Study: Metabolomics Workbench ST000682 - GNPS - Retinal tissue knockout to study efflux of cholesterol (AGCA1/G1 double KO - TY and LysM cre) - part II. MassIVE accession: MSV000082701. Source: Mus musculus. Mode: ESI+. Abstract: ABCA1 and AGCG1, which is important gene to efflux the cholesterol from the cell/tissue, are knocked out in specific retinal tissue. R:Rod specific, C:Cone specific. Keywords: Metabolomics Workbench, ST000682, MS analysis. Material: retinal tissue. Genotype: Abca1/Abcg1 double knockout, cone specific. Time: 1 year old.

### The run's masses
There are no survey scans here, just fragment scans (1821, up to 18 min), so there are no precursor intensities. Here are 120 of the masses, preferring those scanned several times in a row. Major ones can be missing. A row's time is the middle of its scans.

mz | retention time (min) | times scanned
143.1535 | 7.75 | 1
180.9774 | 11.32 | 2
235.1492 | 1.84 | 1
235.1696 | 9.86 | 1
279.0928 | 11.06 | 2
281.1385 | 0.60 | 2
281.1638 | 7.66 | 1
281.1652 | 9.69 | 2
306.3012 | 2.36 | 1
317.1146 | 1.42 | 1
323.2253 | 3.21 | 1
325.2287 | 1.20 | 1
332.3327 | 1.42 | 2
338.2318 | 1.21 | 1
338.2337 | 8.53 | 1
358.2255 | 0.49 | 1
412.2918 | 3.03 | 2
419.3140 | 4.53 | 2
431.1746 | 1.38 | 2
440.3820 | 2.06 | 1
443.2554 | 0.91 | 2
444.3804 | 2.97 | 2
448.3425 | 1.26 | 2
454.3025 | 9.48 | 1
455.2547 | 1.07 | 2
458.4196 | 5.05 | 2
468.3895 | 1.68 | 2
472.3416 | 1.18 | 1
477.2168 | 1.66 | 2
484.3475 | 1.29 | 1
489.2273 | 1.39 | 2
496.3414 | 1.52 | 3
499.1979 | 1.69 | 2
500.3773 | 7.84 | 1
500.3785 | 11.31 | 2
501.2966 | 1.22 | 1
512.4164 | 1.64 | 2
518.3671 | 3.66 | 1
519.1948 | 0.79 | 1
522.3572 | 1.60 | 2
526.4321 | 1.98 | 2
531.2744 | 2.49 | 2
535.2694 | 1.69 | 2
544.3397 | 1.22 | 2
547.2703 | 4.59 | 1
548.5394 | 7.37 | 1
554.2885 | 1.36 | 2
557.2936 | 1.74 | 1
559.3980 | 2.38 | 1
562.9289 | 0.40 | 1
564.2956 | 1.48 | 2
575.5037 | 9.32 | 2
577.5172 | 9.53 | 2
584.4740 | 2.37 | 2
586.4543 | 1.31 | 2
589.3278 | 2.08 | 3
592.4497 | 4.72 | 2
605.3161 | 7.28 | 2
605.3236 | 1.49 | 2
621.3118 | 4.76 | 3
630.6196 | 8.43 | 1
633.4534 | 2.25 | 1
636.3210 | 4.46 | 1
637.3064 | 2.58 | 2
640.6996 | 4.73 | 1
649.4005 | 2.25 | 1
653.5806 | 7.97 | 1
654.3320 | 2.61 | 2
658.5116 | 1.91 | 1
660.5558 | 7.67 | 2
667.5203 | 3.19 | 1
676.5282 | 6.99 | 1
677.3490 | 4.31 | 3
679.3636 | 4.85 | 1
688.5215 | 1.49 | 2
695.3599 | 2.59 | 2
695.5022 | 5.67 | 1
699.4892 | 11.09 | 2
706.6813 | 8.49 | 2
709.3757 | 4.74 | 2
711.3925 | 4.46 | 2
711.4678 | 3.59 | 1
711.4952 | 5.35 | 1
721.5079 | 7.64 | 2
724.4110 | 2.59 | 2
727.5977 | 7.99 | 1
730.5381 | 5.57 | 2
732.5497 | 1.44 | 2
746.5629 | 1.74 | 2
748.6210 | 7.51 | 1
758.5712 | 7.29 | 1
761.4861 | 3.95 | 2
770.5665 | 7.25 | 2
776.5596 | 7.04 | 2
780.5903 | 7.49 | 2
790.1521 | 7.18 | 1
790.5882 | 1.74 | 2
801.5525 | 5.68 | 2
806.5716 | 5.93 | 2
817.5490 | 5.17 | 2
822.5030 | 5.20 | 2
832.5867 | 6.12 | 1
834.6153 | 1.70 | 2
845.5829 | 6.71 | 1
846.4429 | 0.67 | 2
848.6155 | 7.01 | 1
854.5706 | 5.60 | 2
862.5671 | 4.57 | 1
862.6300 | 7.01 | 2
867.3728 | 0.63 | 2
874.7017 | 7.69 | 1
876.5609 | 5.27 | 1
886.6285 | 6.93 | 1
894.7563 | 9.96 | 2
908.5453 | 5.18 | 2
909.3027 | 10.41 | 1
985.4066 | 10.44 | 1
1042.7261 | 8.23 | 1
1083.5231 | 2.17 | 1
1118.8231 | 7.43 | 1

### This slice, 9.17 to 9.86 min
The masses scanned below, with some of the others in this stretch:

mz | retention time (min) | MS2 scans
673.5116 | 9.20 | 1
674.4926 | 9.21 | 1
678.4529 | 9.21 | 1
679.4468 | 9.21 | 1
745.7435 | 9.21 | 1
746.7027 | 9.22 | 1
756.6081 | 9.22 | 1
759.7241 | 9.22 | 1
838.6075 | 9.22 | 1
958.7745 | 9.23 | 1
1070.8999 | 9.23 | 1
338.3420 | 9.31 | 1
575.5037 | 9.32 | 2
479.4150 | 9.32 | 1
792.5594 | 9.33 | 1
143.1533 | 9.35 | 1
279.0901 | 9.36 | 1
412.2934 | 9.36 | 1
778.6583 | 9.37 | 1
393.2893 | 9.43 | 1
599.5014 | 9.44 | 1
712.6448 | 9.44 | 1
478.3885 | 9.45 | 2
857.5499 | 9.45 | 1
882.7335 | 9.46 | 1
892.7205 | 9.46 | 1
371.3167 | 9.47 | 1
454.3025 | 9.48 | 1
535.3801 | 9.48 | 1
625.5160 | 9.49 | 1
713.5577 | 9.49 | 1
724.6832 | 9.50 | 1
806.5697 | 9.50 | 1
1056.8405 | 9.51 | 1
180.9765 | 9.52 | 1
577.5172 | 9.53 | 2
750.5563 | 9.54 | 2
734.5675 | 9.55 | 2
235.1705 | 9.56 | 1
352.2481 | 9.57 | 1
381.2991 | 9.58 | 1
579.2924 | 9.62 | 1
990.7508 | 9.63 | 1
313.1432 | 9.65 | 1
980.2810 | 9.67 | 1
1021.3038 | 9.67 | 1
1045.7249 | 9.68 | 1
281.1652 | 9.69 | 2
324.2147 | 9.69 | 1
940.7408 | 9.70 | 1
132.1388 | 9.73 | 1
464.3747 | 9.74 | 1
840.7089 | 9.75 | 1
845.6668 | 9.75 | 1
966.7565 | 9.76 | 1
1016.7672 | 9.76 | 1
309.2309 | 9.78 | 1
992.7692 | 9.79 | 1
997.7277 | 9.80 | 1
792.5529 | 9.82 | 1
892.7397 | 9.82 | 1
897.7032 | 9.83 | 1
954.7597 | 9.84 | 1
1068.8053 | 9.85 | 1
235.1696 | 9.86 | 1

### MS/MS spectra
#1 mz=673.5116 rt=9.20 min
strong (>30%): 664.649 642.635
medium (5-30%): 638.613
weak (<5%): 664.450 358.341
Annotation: Reads as inorganic or metal-containing ion.

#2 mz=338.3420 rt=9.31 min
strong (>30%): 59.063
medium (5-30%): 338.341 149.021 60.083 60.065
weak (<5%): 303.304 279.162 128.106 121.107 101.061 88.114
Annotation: Ion formula probably C22H44NO+. This spectrum alone may not be enough to confirm it. Some main peaks are unassigned, so the spectrum may be mixed.

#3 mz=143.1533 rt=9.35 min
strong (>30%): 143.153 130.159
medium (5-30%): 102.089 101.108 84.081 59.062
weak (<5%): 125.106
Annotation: By mass alone: 101.108 C5H13N2+, 84.081 C5H10N+. No formula scored well. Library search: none.

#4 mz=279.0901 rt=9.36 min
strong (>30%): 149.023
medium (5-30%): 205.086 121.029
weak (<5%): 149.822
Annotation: Candidate ion formulas, none certain: C14H16ClN2O2+ 0.43. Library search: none.

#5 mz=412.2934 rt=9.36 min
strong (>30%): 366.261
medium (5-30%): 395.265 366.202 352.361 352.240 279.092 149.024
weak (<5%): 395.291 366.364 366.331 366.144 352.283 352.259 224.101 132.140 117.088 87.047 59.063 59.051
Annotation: No formula scored well. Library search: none.

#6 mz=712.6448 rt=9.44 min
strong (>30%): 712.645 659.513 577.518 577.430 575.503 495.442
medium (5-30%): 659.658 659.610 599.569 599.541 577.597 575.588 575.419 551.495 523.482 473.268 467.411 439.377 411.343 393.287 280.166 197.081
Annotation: triacylglycerol; TG 40:0; C43H82O6; [M+NH4]+.

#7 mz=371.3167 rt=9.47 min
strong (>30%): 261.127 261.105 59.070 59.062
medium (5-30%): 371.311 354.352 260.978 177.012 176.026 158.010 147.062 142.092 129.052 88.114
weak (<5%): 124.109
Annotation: Ion formula probably C22H43O4+. A better scan would help confirm this. Some main peaks are unassigned, so the spectrum may be mixed.

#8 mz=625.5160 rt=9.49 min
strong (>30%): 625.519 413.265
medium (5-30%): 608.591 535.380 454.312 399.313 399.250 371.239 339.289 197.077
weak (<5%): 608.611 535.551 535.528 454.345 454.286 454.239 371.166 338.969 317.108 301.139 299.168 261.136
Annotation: Candidate ion formulas, none certain: C36H69N2O6+ 0.10. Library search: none.

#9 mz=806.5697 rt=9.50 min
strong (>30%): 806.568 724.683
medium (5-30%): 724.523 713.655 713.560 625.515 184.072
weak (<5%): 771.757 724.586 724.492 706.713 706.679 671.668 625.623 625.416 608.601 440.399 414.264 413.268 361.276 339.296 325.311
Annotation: Ion formula probably C46H81NO8P+.

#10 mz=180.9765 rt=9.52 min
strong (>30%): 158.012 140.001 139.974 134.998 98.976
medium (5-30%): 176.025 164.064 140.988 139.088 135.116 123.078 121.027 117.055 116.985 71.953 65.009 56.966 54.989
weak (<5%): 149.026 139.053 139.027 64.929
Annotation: Reads as iron adduct ion (FeC7H9S+).

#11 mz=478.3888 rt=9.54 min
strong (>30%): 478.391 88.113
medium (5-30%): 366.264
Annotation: Ion formula probably C29H52NO4+.

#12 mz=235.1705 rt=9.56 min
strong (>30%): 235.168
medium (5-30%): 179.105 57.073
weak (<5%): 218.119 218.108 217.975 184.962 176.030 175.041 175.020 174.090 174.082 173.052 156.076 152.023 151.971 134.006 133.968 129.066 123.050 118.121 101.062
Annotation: Ion formula probably C15H23O2+. This spectrum alone may not be enough to confirm it.

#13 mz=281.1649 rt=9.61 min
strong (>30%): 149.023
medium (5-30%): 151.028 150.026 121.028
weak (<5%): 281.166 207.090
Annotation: Ion formula probably C16H23O4+. The selected precursor is its M+2 isotope peak.

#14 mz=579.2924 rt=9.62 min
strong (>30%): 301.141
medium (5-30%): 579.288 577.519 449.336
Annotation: Ion formula probably C32H44NaO8+.

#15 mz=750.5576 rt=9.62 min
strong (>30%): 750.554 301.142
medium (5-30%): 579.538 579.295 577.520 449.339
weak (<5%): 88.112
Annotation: Candidate ion formulas, none certain: C40H82NO7P2+ 0.38. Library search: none.

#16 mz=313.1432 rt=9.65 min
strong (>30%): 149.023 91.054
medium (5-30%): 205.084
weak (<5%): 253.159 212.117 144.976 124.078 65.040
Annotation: Likely Benzyl butyl phthalate, CCCCOC(=O)c1ccccc1C(=O)OCc1ccccc1 or a close isomer (C19H20O4, [M+H]+). Class: Benzene and substituted derivatives.
Chance of each structure for C19H20O4 [M+H]+:
Benzyl butyl phthalate, CCCCOC(=O)c1ccccc1C(=O)OCc1ccccc1 (0.45)
something else (0.55)

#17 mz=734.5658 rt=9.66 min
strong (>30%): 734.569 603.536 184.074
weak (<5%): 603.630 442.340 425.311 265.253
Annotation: Ion formula probably C40H81NO8P+. A better scan would help confirm this.

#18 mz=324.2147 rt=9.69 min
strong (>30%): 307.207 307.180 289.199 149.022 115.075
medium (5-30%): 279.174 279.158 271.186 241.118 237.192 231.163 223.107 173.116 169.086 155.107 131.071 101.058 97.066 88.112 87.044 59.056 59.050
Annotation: Mass differences fit C2H7N to 279.158. By mass alone: 155.107 C9H15O2+, 88.112 C5H14N+, 87.044 C4H7O2+, 59.050 C3H7O+. No formula scored well. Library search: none.

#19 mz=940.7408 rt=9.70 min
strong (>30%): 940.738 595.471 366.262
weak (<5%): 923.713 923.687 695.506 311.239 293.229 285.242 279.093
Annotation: Composition C61H98NO6+; not identified further.

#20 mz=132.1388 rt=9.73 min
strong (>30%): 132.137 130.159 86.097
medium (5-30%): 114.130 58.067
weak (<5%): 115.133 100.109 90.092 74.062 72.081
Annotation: Mass differences fit C2H6O to 86.097. By mass alone: 86.097 C5H12N+. Often a marker: 86.097 (leucine or isoleucine immonium); isomers are possible. No formula scored well. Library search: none.

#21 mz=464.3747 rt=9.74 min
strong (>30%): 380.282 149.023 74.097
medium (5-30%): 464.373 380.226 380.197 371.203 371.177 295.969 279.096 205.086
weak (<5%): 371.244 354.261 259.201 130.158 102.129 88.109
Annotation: Ion formula probably C28H50NO4+. A better scan would help confirm this.

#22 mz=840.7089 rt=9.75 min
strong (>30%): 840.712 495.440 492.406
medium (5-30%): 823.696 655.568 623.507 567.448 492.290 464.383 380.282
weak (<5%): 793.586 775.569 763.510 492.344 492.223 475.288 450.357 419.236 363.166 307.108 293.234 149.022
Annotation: Composition C53H94NO6+; not identified further. Class: Glycerolipids.

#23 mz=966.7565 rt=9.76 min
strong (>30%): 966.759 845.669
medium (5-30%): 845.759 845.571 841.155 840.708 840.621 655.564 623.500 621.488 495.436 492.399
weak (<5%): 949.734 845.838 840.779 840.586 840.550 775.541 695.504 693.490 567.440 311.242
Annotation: Ion formula probably C63H100NO6+. Class: Glycerolipids.

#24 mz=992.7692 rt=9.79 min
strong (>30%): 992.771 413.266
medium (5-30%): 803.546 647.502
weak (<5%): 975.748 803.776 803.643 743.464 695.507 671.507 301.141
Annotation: Level 3: TG 62:14 | C65H98O6 | [M+NH4]+. Only the total of carbons and double bonds is known.

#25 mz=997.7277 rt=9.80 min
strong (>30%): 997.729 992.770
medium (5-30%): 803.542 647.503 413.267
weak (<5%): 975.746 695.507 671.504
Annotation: Appears at about the same time as scan 24, and the two masses fit one molecule, C65H98O6, as [M+NH4]+ there and [M+Na]+ here. So this ion is probably C65H98NaO6+.

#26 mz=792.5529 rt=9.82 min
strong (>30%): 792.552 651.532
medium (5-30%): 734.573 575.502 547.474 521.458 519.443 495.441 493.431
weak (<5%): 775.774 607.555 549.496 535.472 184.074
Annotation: phosphatidylethanolamine; PE 40:6; C45H78NO8P; [M+H]+.

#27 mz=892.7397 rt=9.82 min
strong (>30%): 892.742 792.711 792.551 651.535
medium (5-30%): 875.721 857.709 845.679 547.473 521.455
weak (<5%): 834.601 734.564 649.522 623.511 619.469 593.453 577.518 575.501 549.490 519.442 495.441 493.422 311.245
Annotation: Composition C57H98NO6+; not identified further. Class: Glycerolipids.

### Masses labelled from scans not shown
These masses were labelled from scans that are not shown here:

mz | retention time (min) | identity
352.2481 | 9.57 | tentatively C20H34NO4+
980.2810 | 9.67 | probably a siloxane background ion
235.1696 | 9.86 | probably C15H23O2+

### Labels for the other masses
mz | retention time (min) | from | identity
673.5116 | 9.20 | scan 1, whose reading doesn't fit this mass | unknown
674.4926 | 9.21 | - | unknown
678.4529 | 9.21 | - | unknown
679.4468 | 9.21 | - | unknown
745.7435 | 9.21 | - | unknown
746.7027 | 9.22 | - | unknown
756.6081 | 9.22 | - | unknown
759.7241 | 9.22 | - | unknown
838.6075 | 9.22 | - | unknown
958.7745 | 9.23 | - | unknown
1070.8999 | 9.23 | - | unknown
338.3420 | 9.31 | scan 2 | tentatively C22H44NO+ (the spectrum may be mixed)
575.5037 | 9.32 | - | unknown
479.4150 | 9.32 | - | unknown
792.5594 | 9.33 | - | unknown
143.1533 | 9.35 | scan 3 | unknown
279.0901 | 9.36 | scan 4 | unknown
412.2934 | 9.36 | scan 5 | unknown
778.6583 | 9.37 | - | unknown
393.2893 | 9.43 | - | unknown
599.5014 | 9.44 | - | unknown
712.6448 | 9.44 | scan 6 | TG 40:0, C43H82O6 [M+NH4]+
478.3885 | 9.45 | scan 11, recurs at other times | tentatively C29H52NO4+ (perhaps background, or a peak's tail)
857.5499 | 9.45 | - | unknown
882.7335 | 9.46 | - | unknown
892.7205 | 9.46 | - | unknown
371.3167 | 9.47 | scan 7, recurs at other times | tentatively C22H43O4+ (the spectrum may be mixed) (perhaps background, or a peak's tail)
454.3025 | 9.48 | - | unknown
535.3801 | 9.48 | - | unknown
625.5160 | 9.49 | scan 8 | unknown
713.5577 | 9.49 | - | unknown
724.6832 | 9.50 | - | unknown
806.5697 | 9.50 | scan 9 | tentatively C46H81NO8P+
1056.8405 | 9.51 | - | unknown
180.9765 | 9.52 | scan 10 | probably an iron adduct ion
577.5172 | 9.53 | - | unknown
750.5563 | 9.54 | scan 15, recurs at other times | unknown (perhaps background, or a peak's tail)
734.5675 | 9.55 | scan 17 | tentatively C40H81NO8P+
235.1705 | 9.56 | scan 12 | tentatively C15H23O2+
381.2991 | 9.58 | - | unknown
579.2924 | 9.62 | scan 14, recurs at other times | tentatively C32H44NaO8+ (perhaps background, or a peak's tail)
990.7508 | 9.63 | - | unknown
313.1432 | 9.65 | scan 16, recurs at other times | likely Benzyl butyl phthalate or an isomer, C19H20O4 [M+H]+, usually a lab contaminant (perhaps background, or a peak's tail)
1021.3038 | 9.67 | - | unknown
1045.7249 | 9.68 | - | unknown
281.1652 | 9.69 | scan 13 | perhaps an isotope peak of C16H23O4+
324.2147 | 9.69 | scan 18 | unknown
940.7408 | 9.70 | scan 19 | C61H98NO6+
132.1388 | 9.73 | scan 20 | unknown
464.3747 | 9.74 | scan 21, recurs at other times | tentatively C28H50NO4+ (perhaps background, or a peak's tail)
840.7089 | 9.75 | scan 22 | C53H94NO6+
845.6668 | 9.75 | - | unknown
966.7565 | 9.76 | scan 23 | tentatively C63H100NO6+
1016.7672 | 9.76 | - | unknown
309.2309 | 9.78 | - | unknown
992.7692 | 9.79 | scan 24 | TG 62:14, C65H98O6 [M+NH4]+
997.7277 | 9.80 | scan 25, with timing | probably [M+Na]+ of the molecule that gives 992.7692 (TG 62:14)
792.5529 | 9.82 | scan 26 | PE 40:6, C45H78NO8P [M+H]+
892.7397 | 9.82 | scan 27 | C57H98NO6+
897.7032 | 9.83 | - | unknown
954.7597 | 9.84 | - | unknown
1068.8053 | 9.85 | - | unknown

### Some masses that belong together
- At 9.79 min, 2 masses probably come from one molecule, TG 62:14 (C65H98O6): 992.7692 [M+NH4]+ and 997.7277 [M+Na]+.